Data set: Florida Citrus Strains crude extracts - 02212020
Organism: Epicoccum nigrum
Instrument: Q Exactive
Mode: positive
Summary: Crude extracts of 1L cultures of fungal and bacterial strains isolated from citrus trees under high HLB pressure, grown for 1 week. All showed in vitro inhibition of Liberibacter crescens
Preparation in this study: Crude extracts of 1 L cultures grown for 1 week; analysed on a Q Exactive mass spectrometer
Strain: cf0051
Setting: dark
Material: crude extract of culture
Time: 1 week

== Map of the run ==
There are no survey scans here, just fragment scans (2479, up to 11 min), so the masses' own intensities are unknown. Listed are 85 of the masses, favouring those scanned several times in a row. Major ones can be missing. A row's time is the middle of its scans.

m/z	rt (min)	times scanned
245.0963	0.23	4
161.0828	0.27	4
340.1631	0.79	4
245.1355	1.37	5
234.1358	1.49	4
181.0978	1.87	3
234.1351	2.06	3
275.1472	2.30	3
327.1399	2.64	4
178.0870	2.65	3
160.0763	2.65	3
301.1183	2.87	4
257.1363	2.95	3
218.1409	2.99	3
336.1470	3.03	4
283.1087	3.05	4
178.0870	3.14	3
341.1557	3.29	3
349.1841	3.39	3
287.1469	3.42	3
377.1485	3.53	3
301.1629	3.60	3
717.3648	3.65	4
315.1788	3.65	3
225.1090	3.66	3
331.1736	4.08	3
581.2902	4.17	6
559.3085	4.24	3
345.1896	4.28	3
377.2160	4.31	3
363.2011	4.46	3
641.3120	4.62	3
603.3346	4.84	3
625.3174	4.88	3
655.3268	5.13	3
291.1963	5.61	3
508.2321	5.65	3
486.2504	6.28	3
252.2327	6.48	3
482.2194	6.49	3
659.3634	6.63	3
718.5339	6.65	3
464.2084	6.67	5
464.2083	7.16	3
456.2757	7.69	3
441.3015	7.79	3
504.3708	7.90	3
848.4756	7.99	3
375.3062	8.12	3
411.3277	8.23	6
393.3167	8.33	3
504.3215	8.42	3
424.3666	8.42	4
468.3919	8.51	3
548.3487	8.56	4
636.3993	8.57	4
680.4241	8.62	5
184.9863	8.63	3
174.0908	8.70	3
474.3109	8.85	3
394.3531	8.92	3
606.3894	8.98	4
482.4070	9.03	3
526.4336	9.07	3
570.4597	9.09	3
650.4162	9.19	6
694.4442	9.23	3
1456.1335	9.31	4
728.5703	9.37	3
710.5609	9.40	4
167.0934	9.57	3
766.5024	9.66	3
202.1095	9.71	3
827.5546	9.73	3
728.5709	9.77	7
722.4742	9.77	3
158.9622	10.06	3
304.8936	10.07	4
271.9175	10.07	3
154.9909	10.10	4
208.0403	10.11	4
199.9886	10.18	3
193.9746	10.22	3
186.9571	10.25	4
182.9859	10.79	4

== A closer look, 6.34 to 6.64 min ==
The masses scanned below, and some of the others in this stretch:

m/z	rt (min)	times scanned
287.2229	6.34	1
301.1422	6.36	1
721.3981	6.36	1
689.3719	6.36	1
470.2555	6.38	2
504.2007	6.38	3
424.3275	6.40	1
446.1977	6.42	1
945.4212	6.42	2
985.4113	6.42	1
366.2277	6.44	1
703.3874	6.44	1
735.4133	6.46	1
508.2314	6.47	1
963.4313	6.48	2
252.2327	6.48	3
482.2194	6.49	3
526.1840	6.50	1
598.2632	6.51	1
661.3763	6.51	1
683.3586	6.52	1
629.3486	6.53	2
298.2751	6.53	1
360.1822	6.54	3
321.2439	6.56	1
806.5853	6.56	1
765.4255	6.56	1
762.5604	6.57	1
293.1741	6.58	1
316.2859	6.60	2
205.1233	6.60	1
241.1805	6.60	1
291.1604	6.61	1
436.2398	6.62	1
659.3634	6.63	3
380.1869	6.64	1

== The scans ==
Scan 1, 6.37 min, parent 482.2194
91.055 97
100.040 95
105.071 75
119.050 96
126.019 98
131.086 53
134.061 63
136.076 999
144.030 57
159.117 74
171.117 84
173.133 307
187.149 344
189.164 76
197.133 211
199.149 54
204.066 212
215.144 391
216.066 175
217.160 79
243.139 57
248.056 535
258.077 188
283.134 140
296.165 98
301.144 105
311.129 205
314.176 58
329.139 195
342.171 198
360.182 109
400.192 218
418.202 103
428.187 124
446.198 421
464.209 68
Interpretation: Peaks explained: 446.198 C27H28NO5+, 248.056 C12H10NO5+, 215.144 C15H19O+, 187.149 C14H19+, 173.133 C13H17+, 136.076 C8H10NO+. Ion C27H32NO7+, likely [M+H]+ of C27H31NO7; structure open.

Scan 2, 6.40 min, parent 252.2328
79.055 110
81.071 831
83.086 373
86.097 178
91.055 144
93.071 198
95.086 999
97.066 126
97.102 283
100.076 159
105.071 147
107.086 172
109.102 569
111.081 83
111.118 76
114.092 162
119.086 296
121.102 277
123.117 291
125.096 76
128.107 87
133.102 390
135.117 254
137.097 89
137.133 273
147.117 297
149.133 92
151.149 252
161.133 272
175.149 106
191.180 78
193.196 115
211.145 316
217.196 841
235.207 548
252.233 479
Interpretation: A weak lead: FA 16:2 amide, C16H29NO, [M+H]+.

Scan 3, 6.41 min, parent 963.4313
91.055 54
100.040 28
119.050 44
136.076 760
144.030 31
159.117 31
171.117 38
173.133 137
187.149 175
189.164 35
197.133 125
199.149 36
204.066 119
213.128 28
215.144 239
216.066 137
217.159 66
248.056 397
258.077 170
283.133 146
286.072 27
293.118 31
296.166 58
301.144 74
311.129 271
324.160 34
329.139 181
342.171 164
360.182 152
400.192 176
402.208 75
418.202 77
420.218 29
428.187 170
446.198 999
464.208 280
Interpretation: Comes out with scan 1, and the two masses fit one molecule, C27H31NO7, as [M+H]+ there and [2M+H]+ here. Going by this scan only: Low-mass fragments fit 173.133 C13H17+, 136.076 C8H10NO+, 91.055 C7H7+.

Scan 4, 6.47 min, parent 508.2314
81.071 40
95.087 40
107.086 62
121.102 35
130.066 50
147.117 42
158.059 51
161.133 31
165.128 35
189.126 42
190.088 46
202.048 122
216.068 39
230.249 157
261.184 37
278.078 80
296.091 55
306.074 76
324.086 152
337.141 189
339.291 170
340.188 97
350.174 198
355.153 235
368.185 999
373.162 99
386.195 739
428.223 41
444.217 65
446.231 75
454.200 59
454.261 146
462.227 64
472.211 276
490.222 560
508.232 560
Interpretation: Ion C27H35NNaO7+, likely [M+Na]+ of C27H35NO7; structure open. This ion alone may not settle the call.

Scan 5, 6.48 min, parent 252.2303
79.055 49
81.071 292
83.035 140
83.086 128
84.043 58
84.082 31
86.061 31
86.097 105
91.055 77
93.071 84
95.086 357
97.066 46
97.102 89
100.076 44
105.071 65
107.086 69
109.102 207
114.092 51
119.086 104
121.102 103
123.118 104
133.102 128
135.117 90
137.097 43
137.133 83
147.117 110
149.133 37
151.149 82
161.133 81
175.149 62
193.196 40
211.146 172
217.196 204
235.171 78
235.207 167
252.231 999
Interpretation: Low-mass fragments fit 86.097 C5H12N+.

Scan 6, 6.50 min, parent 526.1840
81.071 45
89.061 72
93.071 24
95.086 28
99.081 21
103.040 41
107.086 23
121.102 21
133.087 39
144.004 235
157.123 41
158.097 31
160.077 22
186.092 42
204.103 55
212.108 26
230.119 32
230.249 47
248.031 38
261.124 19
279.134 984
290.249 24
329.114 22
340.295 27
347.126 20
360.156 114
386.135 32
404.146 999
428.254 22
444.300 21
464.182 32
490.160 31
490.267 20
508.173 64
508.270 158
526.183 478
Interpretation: Elutes with scan 1, and the two masses fit one molecule, C27H31NO7, as [M+H]+ there and [M+2Na-H]+ here. From this scan alone: Candidate ion formulas, none certain: C28H33NO5PS+, score 0.19. Low-mass fragments fit 89.061 C4H9O2+.

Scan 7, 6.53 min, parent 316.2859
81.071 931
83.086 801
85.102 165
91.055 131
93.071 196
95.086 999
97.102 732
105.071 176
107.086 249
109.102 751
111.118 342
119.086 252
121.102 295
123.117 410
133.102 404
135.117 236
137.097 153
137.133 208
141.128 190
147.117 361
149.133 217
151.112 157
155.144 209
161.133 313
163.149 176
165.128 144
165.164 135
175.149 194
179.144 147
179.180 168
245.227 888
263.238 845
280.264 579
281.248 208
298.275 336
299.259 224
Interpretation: Fragments: 263.238 C18H31O+, 245.227 C18H29+, 109.102 C8H13+, 95.086 C7H11+, 83.086 C6H11+, 81.071 C6H9+. Ion formula C18H38NO3+; adduct and structure open.

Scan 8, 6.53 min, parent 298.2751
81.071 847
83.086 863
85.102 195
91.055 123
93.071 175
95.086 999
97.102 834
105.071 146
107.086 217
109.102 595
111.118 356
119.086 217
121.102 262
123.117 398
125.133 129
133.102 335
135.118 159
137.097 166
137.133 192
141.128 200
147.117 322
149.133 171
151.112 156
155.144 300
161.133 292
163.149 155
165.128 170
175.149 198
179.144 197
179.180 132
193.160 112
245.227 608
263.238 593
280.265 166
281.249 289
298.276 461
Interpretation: Assigned product ions: 97.102 C7H13+, 95.086 C7H11+, 83.086 C6H11+, 81.071 C6H9+. Ion formula C18H36NO2+; adduct and structure open.

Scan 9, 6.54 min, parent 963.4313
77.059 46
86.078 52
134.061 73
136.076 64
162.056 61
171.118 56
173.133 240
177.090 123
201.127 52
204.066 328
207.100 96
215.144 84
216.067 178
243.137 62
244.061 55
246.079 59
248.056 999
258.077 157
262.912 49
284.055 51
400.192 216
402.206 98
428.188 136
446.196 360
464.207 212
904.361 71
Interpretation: Comes out with scan 1, and the two masses fit one molecule, C27H31NO7, as [M+H]+ there and [2M+H]+ here. Without that clue: Low-mass fragments fit 173.133 C13H17+, 171.118 C13H15+.

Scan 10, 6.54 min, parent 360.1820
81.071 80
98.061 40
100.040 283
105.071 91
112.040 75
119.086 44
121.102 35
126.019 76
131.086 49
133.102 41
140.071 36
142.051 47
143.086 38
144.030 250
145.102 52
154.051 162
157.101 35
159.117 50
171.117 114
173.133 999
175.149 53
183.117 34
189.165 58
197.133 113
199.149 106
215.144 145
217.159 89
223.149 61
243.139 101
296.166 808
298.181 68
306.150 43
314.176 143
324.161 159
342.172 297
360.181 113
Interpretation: Assigned product ions: 342.172 C20H24NO4+, 296.166 C19H22NO2+, 173.133 C13H17+, 100.040 C4H6NO2+. Ion C20H26NO5+, likely [M+H]+ of C20H25NO5; structure open.

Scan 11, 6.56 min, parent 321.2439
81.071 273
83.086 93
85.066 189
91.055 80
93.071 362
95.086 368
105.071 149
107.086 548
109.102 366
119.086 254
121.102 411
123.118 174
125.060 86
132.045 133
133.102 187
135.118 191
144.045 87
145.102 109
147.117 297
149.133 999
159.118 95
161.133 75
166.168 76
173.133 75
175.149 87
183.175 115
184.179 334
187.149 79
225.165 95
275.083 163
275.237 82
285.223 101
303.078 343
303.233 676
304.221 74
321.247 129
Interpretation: Peaks explained: 303.233 C20H31O2+, 149.133 C11H17+. Ion formula C20H33O3+; adduct and structure open. Class: Prenol lipids.

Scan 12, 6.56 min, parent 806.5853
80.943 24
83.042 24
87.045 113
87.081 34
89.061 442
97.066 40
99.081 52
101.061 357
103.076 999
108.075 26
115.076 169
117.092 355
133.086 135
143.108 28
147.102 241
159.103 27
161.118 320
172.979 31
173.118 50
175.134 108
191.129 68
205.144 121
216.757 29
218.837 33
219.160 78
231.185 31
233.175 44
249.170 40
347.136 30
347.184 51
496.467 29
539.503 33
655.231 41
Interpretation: Best ion formula, uncertain: C39H84NO15+.

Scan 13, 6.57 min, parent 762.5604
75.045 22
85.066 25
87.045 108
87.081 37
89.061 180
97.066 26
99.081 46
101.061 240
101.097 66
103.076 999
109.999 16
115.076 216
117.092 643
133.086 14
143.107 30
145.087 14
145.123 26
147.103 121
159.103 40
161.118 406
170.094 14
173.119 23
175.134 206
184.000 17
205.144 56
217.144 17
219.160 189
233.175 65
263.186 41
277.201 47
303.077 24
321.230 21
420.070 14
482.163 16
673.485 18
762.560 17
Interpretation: Low-mass fragments fit 161.118 C8H17O3+, 117.092 C6H13O2+, 115.076 C6H11O2+, 103.076 C5H11O2+, 101.061 C5H9O2+.

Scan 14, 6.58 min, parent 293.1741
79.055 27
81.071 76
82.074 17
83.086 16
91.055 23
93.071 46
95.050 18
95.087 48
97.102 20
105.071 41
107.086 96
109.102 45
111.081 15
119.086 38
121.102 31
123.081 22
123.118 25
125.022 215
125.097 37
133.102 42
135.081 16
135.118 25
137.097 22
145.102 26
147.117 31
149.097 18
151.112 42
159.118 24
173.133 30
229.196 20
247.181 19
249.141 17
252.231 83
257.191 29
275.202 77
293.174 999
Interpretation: Best ion formula, uncertain: C15H26NaO4+. This ion alone may not settle the call.

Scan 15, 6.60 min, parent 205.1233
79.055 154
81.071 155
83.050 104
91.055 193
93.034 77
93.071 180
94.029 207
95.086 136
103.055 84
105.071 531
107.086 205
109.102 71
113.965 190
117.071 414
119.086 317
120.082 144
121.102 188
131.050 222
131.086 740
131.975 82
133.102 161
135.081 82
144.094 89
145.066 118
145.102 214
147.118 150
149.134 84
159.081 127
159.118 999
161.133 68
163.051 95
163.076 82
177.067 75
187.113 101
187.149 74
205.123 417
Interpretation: Assigned ions: 159.118 C12H15+, 131.086 C10H11+, 117.071 C9H9+, 105.071 C8H9+. Formula C13H16O2 ([M+H]+), rings plus double bonds: 6. No structure assigned.

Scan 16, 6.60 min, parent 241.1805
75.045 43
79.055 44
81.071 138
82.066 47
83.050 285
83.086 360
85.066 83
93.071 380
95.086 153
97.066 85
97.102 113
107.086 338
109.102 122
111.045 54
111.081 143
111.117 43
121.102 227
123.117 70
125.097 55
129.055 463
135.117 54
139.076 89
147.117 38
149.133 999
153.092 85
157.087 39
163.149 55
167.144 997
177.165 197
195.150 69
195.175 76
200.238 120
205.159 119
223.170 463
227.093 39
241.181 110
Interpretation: Fragment formulas: 223.170 C14H23O2+, 167.144 C11H19O+, 149.133 C11H17+, 129.055 C6H9O3+, 93.071 C7H9+, 83.086 C6H11+. Ion formula C14H25O3+; adduct and structure open.

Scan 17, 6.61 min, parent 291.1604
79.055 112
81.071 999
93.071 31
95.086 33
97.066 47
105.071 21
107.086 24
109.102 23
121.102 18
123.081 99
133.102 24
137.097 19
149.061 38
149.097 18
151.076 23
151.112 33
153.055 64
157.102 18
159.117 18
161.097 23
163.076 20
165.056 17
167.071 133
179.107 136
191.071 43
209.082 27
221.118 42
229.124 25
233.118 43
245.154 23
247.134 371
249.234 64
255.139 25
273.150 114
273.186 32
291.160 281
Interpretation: Peaks explained: 247.134 C15H19O3+, 179.107 C11H15O2+, 81.071 C6H9+. Ion formula C17H23O4+; adduct and structure open.

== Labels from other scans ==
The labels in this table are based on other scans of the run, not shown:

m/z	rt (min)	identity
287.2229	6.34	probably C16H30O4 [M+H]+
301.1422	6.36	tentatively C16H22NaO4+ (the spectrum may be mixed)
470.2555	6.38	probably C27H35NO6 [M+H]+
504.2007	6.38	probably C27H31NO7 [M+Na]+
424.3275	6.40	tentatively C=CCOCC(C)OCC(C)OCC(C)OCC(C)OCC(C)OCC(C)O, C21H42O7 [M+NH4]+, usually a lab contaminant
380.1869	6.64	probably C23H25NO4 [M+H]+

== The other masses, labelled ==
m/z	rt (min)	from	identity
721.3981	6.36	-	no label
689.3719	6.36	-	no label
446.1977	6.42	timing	probably [M+H-2H2O]+ of the molecule that gives 482.2194 (C27H31NO7)
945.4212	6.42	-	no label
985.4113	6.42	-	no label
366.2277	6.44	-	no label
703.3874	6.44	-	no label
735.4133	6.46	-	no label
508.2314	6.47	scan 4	probably C27H35NO7 [M+Na]+
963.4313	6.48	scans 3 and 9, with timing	probably [2M+H]+ of the molecule that gives 482.2194 (C27H31NO7)
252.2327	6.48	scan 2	tentatively FA 16:2 amide, C16H29NO [M+H]+
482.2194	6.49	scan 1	probably C27H31NO7 [M+H]+
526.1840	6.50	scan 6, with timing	probably [M+2Na-H]+ of the molecule that gives 482.2194 (C27H31NO7)
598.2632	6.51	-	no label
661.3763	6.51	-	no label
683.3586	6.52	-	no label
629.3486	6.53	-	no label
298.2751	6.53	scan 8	C18H36NO2+
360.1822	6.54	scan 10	probably C20H25NO5 [M+H]+
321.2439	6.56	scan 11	C20H33O3+
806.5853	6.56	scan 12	tentatively C39H84NO15+
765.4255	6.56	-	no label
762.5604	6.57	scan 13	no label
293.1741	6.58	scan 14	tentatively C15H26NaO4+
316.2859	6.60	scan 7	C18H38NO3+
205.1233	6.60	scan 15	probably C13H16O2 [M+H]+
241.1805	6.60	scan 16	C14H25O3+
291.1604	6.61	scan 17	C17H23O4+
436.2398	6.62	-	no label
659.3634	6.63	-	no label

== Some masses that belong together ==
- At 6.49 min, 4 masses probably come from one molecule, C27H31NO7: 482.2194 [M+H]+, 446.1977 [M+H-2H2O]+, 526.1840 [M+2Na-H]+ and 963.4313 [2M+H]+.